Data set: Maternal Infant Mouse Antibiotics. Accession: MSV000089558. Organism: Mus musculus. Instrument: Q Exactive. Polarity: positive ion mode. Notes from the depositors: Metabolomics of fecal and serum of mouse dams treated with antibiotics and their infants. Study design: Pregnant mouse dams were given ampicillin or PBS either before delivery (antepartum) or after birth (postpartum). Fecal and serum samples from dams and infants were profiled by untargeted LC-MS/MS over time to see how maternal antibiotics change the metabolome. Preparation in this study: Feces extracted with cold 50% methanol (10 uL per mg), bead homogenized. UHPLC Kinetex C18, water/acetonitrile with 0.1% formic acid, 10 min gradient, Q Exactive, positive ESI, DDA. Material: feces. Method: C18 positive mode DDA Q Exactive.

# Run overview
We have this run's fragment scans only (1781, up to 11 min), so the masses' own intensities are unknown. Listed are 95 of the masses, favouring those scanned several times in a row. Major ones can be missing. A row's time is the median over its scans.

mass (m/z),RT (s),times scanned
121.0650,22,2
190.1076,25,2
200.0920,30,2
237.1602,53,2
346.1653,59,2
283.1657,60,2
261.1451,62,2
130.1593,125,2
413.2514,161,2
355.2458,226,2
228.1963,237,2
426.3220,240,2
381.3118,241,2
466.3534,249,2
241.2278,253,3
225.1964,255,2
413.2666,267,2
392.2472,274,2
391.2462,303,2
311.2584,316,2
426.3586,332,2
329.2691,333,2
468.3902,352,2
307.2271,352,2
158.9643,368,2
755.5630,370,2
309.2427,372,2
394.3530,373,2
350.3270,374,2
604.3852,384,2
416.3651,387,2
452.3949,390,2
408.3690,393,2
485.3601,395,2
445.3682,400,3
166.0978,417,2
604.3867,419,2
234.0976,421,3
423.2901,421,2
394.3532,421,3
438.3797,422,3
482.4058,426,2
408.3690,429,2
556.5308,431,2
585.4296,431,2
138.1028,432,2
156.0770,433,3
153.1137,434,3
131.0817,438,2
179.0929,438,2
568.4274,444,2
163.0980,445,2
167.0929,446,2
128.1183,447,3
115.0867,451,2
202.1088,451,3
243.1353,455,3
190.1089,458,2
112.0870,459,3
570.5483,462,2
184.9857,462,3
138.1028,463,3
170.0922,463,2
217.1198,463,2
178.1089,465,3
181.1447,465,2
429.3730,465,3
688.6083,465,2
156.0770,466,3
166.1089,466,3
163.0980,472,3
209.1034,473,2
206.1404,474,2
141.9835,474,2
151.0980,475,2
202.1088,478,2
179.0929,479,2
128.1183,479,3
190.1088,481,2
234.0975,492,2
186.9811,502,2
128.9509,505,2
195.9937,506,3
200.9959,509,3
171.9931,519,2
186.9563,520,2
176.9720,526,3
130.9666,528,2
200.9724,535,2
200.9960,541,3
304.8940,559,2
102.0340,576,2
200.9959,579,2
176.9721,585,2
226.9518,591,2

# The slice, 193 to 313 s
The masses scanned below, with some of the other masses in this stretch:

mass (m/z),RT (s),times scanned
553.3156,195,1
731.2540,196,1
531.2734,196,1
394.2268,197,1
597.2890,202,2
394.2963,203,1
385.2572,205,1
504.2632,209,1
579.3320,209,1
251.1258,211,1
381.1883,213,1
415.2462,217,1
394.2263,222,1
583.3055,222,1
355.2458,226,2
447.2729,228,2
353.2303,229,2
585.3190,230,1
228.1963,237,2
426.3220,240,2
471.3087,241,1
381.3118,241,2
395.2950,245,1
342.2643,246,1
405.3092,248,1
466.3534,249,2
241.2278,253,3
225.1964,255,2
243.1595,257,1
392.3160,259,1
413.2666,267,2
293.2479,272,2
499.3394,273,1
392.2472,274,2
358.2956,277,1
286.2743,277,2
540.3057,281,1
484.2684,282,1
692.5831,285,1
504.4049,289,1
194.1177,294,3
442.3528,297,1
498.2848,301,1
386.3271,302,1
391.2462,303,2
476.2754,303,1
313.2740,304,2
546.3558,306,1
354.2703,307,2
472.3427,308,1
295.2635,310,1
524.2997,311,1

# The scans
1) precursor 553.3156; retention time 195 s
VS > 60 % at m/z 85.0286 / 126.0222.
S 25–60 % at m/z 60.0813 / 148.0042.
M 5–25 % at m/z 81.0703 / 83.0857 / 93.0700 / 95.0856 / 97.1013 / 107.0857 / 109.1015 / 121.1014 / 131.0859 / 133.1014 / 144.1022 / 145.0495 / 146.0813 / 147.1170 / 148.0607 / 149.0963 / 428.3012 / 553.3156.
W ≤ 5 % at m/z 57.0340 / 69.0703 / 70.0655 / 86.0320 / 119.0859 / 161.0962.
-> Tentative composition C25H49N2O9S+.
Fragment ions:
  553.3156: C25H49N2O9S+ precursor
  428.3012: C23H42NO6+
  161.0962: C11H13O+
  149.0963: C10H13O+
  148.0607: C5H10NO4+
  147.1170: C11H15+
  146.0813: C6H12NO3+
  145.0495: C6H9O4+
  144.1022: C7H14NO2+
  133.1014: C10H13+
  131.0859: C10H11+
  126.0222: C2H8NO3S+
  121.1014: C9H13+
  119.0859: C9H11+
  109.1015: C8H13+
  107.0857: C8H11+
  97.1013: C7H13+
  95.0856: C7H11+
  93.0700: C7H9+
  85.0286: C4H5O2+
  83.0857: C6H11+
  81.0703: C6H9+
  70.0655: C4H8N+
  69.0703: C5H9+
  60.0813: C3H10N+
  57.0340: C3H5O+
Possible structures for C25H48N2O9S [M+H]+ (probability):
  C[N+](C)(C)CC(CC(=O)[O-])OC(=O)CC(O)CCCCCCCCCCCCC(=O)NCCS(=O)(=O)O (in silico): 0.12
  other: 0.88

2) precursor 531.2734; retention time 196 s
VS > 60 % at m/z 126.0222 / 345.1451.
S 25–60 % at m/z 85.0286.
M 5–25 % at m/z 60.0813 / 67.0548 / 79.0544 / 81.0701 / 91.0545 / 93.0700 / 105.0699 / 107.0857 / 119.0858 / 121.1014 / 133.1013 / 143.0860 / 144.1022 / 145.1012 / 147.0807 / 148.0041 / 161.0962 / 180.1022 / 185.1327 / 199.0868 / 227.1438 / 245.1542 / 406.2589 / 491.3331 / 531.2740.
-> Likely formula C23H44N2O8S ([M+Na]+, ion C23H44N2NaO8S+). Another ion of the same compound would help confirm this.
Fragment ions:
  531.2740: C23H44N2NaO8S+ precursor
  345.1451: C13H26N2NaO5S+
  245.1542: C16H21O2+
  199.0868: C12H11N2O+
  185.1327: C14H17+
  180.1022: C10H14NO2+
  161.0962: C11H13O+
  147.0807: C10H11O+
  145.1012: C11H13+
  144.1022: C7H14NO2+
  143.0860: C11H11+
  133.1013: C10H13+
  126.0222: C2H8NO3S+
  121.1014: C9H13+
  119.0858: C9H11+
  107.0857: C8H11+
  105.0699: C8H9+
  93.0700: C7H9+
  91.0545: C7H7+
  85.0286: C4H5O2+
  81.0701: C6H9+
  79.0544: C6H7+
  67.0548: C5H7+
  60.0813: C3H10N+

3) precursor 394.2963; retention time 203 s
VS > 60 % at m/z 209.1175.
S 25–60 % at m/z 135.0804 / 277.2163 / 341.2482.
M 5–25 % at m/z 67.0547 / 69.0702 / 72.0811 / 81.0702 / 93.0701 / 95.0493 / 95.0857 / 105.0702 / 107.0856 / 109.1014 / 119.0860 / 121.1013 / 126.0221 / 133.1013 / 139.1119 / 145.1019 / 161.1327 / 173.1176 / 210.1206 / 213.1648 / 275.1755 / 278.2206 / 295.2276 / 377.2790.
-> Composition C23H40NO4+; not identified further. A better scan would help confirm this.
Fragment ions:
  341.2482: C23H33O2+ loss of 2 H2O + NH3
  295.2276: C18H31O3+ loss of C5H9NO
  277.2163: C18H29O2+
  213.1648: C16H21+
  209.1175: C12H17O3+
  173.1176: C9H17O3+
  161.1327: C12H17+
  145.1019: C11H13+
  139.1119: C9H15O+
  135.0804: C9H11O+
  133.1013: C10H13+
  121.1013: C9H13+
  119.0860: C9H11+
  109.1014: C8H13+
  107.0856: C8H11+
  105.0702: C8H9+
  95.0857: C7H11+
  95.0493: C6H7O+
  93.0701: C7H9+
  81.0702: C6H9+
  69.0702: C5H9+
  67.0547: C5H7+

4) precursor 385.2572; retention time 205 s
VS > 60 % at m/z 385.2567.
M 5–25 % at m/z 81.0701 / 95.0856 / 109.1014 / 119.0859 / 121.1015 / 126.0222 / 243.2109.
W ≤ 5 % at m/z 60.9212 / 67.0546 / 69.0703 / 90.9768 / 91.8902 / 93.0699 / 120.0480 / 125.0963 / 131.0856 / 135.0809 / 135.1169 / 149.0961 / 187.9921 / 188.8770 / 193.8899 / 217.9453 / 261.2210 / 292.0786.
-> Likely formula C19H38O6 ([M+Na]+, ion C19H38NaO6+). Another ion of the same compound would help confirm this.
Fragment ions:
  385.2567: C19H38NaO6+ precursor
  261.2210: C18H29O+
  243.2109: C18H27+
  149.0961: C10H13O+
  135.1169: C10H15+
  135.0809: C9H11O+
  131.0856: C10H11+
  125.0963: C8H13O+
  121.1015: C9H13+
  119.0859: C9H11+
  109.1014: C8H13+
  95.0856: C7H11+
  93.0699: C7H9+
  81.0701: C6H9+
  69.0703: C5H9+
  67.0546: C5H7+

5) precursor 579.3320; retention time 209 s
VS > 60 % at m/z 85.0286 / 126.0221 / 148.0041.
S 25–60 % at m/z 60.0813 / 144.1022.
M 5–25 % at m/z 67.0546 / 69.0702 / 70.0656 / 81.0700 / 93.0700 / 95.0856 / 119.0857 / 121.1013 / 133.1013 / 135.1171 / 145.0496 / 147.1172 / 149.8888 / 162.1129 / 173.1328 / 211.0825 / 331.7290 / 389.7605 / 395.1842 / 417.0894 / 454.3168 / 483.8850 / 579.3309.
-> Small ions: 173.1328 C13H17+, 162.1129 C7H16NO3+, 147.1172 C11H15+, 145.0496 C6H9O4+, 144.1022 C7H14NO2+, 135.1171 C10H15+, 133.1013 C10H13+, 121.1013 C9H13+, 119.0857 C9H11+, 95.0856 C7H11+, 93.0700 C7H9+, 85.0286 C4H5O2+, 81.0700 C6H9+, 70.0656 C4H8N+, 69.0702 C5H9+, 67.0546 C5H7+, 60.0813 C3H10N+. Possible markers: 85.0286 (the acylcarnitine marker).

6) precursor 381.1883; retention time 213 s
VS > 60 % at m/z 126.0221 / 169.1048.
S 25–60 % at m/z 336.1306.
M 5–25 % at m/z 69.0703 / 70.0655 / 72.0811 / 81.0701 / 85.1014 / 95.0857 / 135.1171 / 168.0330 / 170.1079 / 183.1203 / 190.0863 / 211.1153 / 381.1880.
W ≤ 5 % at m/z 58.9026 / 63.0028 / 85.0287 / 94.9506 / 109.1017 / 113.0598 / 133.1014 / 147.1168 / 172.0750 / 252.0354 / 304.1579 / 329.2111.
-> Precursor loses C2H7N to 336.1306. Tentative formulas, best first: C16H33N2O4S2+, score 0.61. If right, neutral C16H32N2O4S2, [M+H]+. Under C16H33N2O4S2+: assigned product ions: 336.1306 C14H26NO4S2+, 304.1579 C14H26NO4S+, 252.0354 C8H14NO4S2+, 211.1153 C12H19OS+, 190.0863 C11H12NO2+, 183.1203 C11H19S+, 172.0750 C11H10NO+, 169.1048 C10H17S+, 168.0330 C4H10NO4S+, 147.1168 C11H15+, 135.1171 C10H15+, 133.1014 C10H13+, 126.0221 C2H8NO3S+, 95.0857 C7H11+, 85.1014 C6H13+, 85.0287 C4H5O2+, 81.0701 C6H9+, 72.0811 C4H10N+, 70.0655 C4H8N+, 69.0703 C5H9+.

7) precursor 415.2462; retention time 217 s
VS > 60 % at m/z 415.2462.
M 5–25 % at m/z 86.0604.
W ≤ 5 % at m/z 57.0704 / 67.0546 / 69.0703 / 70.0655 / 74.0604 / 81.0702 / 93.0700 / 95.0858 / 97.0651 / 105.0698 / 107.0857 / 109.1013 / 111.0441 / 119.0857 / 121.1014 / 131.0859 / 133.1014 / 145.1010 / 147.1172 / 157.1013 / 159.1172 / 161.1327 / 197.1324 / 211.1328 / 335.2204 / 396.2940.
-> Small ions: 161.1327 C12H17+, 159.1172 C12H15+, 157.1013 C12H13+, 147.1172 C11H15+, 145.1010 C11H13+, 133.1014 C10H13+, 131.0859 C10H11+, 121.1014 C9H13+, 119.0857 C9H11+, 111.0441 C6H7O2+, 109.1013 C8H13+, 107.0857 C8H11+, 105.0698 C8H9+, 97.0651 C6H9O+, 95.0858 C7H11+, 93.0700 C7H9+, 86.0604 C4H8NO+, 81.0702 C6H9+, 74.0604 C3H8NO+, 70.0655 C4H8N+, 69.0703 C5H9+, 67.0546 C5H7+, 57.0704 C4H9+. Possible markers: 70.0655 (proline immonium).

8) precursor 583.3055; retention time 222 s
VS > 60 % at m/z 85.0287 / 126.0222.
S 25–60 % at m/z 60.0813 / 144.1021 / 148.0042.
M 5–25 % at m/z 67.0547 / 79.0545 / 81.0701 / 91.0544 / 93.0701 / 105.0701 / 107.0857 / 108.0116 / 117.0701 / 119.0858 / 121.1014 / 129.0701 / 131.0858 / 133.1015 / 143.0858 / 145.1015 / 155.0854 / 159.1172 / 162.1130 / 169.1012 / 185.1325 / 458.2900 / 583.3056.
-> Small ions: 169.1012 C13H13+, 162.1130 C7H16NO3+, 159.1172 C12H15+, 155.0854 C12H11+, 145.1015 C11H13+, 144.1021 C7H14NO2+, 143.0858 C11H11+, 133.1015 C10H13+, 131.0858 C10H11+, 129.0701 C10H9+, 121.1014 C9H13+, 119.0858 C9H11+, 117.0701 C9H9+, 107.0857 C8H11+, 105.0701 C8H9+, 93.0701 C7H9+, 91.0544 C7H7+, 85.0287 C4H5O2+, 81.0701 C6H9+, 79.0545 C6H7+, 67.0547 C5H7+, 60.0813 C3H10N+. Possible markers: 91.0544 (benzyl or tropylium), 85.0287 (the acylcarnitine marker).

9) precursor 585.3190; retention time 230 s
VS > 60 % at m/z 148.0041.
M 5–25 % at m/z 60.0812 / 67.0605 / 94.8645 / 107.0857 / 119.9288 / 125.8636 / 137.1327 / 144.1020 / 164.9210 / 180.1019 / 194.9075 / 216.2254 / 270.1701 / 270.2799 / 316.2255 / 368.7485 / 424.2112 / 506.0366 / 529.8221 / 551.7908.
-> Likely formula C27H50N2O8S ([M+Na]+, ion C27H50N2NaO8S+). Another ion of the same compound would help confirm this.
Fragment ions:
  316.2255: C18H31NNaO2+
  270.2799: C17H36NO+
  270.1701: C14H24NO4+
  180.1019: C10H14NO2+
  144.1020: C7H14NO2+
  137.1327: C10H17+
  107.0857: C8H11+
  60.0812: C3H10N+

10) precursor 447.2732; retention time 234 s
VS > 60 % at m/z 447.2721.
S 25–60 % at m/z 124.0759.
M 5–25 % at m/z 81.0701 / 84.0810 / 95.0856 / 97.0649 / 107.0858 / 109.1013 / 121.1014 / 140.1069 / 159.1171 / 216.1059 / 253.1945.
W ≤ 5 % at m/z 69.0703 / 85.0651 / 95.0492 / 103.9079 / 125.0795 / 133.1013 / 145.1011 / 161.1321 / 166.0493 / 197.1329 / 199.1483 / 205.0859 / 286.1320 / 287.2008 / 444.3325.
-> Small ions: 159.1171 C12H15+, 145.1011 C11H13+, 140.1069 C8H14NO+, 133.1013 C10H13+, 124.0759 C7H10NO+, 121.1014 C9H13+, 109.1013 C8H13+, 107.0858 C8H11+, 97.0649 C6H9O+, 95.0856 C7H11+, 95.0492 C6H7O+, 85.0651 C5H9O+, 84.0810 C5H10N+, 81.0701 C6H9+, 69.0703 C5H9+. Possible markers: 84.0810 (lysine or pipecolate immonium).

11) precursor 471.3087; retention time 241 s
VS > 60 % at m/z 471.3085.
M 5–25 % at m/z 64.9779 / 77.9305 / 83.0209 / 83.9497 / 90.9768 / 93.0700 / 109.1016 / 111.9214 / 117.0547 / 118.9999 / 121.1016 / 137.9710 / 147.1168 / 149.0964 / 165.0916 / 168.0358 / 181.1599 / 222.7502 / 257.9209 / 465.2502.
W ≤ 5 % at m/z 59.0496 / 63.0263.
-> Composition C27H44NaO5+; not identified further. Another ion of the same compound would help confirm this.

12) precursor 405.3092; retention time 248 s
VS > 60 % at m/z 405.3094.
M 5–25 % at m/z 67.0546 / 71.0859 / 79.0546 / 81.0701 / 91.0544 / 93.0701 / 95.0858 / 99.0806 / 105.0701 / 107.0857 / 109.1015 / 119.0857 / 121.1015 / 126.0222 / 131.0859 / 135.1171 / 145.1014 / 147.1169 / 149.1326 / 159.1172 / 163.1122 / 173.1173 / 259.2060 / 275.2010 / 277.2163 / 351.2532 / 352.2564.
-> Likely formula C22H42N2O3 ([M+Na]+, ion C22H42N2NaO3+). Another ion of the same compound would help confirm this.
Fragment ions:
  405.3094: C22H42N2NaO3+ precursor
  277.2163: C18H29O2+
  173.1173: C9H17O3+
  163.1122: C11H15O+
  159.1172: C12H15+
  149.1326: C11H17+
  147.1169: C11H15+
  145.1014: C11H13+
  135.1171: C10H15+
  131.0859: C10H11+
  121.1015: C9H13+
  119.0857: C9H11+
  109.1015: C8H13+
  107.0857: C8H11+
  105.0701: C8H9+
  99.0806: C6H11O+
  95.0858: C7H11+
  93.0701: C7H9+
  91.0544: C7H7+
  81.0701: C6H9+
  79.0546: C6H7+
  71.0859: C5H11+
  67.0546: C5H7+

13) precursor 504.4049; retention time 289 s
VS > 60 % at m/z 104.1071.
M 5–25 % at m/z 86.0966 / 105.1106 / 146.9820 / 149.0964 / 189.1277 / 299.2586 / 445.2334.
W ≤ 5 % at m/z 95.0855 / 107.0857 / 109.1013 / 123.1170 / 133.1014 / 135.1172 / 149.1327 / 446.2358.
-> Tentative formulas, best first: C31H54NO4+, score 0.65. Under C31H54NO4+: assigned ions: 299.2586 C18H35O3+, 189.1277 C13H17O+, 149.0964 C10H13O+, 107.0857 C8H11+, 104.1071 C5H14NO+, 95.0855 C7H11+, 86.0966 C5H12N+.

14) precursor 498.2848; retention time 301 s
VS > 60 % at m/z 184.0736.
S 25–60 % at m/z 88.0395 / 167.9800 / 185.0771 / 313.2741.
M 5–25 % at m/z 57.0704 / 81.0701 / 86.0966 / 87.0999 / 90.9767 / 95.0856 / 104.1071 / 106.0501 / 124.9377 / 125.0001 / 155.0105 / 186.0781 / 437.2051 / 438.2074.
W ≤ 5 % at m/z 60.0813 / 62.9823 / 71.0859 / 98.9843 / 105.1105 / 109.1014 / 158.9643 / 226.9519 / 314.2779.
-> A weak lead: LPS 16:0, C22H44NO9P, [M+H]+.
Fragment ions:
  313.2741: C19H37O3+
  184.0736: C5H15NO4P+
  155.0105: C3H8O5P+
  125.0001: C2H6O4P+
  106.0501: C3H8NO3+
  104.1071: C5H14NO+
  95.0856: C7H11+
  88.0395: C3H6NO2+
  86.0966: C5H12N+
  81.0701: C6H9+
  71.0859: C5H11+
  60.0813: C3H10N+
  57.0704: C4H9+

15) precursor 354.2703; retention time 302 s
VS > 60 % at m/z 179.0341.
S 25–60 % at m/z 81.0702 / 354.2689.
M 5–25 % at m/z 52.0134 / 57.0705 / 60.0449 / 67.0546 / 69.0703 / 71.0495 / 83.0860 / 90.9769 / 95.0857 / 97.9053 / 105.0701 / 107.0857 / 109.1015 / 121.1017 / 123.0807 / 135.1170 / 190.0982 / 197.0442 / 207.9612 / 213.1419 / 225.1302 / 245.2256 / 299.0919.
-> Tentative composition C19H38NaO4+. The selected precursor is its M+1 isotope peak.

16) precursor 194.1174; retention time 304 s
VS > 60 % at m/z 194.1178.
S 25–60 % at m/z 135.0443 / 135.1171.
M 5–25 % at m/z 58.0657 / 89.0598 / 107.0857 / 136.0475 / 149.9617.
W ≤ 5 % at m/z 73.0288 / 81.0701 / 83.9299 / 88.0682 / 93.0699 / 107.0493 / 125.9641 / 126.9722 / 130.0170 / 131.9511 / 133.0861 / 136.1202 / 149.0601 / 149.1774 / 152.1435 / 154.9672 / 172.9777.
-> Tentative composition C11H16NO2+.
Fragment ions:
  194.1178: C11H16NO2+ precursor
  149.0601: C9H9O2+ loss of C2H7N
  135.1171: C10H15+ loss of CHNO2
  135.0443: C8H7O2+ loss of C3H9N
  107.0857: C8H11+ loss of C3H5NO2
  107.0493: C7H7O+ loss of C4H9NO
  93.0699: C7H9+
  58.0657: C3H8N+

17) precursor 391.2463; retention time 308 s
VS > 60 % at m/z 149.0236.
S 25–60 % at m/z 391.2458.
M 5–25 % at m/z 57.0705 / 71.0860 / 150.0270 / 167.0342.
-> Likely formula C21H36O5 ([M+Na]+, ion C21H36NaO5+). A better scan would help confirm this.
Fragment ions:
  391.2458: C21H36NaO5+ precursor
  167.0342: C8H7O4+
  149.0236: C8H5O3+
  71.0860: C5H11+
  57.0705: C4H9+

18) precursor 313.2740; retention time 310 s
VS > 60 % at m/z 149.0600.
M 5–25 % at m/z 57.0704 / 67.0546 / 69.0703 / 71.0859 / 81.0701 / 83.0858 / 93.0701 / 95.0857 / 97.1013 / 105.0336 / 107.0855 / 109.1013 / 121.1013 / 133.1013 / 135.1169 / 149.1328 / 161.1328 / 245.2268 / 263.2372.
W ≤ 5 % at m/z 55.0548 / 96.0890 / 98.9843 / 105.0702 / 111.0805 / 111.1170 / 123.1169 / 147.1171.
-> Composition C19H37O3+; not identified further.
Fragment ions:
  263.2372: C18H31O+
  245.2268: C18H29+
  161.1328: C12H17+
  149.1328: C11H17+
  147.1171: C11H15+
  135.1169: C10H15+
  133.1013: C10H13+
  123.1169: C9H15+
  121.1013: C9H13+
  109.1013: C8H13+
  107.0855: C8H11+
  105.0702: C8H9+
  97.1013: C7H13+
  95.0857: C7H11+
  93.0701: C7H9+
  83.0858: C6H11+
  81.0701: C6H9+
  71.0859: C5H11+
  69.0703: C5H9+
  67.0546: C5H7+
  57.0704: C4H9+
  55.0548: C4H7+

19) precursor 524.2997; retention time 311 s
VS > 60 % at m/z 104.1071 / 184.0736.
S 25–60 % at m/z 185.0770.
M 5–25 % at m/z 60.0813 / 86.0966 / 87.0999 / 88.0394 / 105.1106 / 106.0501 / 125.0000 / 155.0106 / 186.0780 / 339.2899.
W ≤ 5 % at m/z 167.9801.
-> Likely the lipid LPS 18:1 (C24H46NO9P, [M+H]+).
Fragment ions:
  339.2899: C21H39O3+
  184.0736: C5H15NO4P+
  155.0106: C3H8O5P+
  125.0000: C2H6O4P+
  106.0501: C3H8NO3+
  104.1071: C5H14NO+
  88.0394: C3H6NO2+
  86.0966: C5H12N+
  60.0813: C3H10N+

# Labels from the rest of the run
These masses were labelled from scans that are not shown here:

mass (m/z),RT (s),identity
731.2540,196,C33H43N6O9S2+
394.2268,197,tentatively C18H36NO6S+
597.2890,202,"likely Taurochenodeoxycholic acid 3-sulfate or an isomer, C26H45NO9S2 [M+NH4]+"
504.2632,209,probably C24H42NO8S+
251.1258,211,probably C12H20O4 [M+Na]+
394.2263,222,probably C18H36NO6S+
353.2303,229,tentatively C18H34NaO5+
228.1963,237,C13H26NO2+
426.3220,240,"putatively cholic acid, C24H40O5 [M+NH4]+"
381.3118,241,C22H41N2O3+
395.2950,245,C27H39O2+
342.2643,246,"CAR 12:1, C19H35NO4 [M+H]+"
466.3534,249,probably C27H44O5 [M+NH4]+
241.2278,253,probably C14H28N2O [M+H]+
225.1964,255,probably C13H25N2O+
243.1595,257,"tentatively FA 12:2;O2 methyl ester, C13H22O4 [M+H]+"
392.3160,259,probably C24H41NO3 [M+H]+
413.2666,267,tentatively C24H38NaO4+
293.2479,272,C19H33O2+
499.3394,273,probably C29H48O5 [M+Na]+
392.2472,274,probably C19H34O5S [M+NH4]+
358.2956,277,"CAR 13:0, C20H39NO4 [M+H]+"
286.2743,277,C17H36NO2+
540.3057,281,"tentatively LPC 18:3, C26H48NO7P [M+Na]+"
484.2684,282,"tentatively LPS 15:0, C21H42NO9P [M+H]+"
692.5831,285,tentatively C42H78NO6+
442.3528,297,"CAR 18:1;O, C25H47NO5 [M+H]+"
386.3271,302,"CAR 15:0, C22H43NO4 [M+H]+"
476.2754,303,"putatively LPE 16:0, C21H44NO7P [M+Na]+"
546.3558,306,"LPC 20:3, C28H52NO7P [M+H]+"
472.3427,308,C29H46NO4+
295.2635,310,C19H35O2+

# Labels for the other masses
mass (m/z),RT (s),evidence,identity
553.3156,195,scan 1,tentatively C25H49N2O9S+
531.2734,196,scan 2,probably C23H44N2O8S [M+Na]+
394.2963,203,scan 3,probably C23H40NO4+
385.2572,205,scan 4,probably C19H38O6 [M+Na]+
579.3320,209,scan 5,not assigned
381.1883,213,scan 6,not assigned
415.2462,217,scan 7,not assigned
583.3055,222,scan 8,not assigned
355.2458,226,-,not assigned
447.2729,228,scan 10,not assigned
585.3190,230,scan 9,probably C27H50N2O8S [M+Na]+
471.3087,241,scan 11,probably C27H44NaO5+
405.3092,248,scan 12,probably C22H42N2O3 [M+Na]+
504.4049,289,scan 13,not assigned
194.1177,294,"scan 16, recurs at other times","tentatively C11H16NO2+ (perhaps background, or a peak's tail)"
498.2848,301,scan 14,"tentatively LPS 16:0, C22H44NO9P [M+H]+"
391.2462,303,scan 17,probably C21H36O5 [M+Na]+
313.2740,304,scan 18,C19H37O3+
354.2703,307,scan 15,perhaps an isotope peak of C19H38NaO4+
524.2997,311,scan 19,"likely LPS 18:1, C24H46NO9P [M+H]+"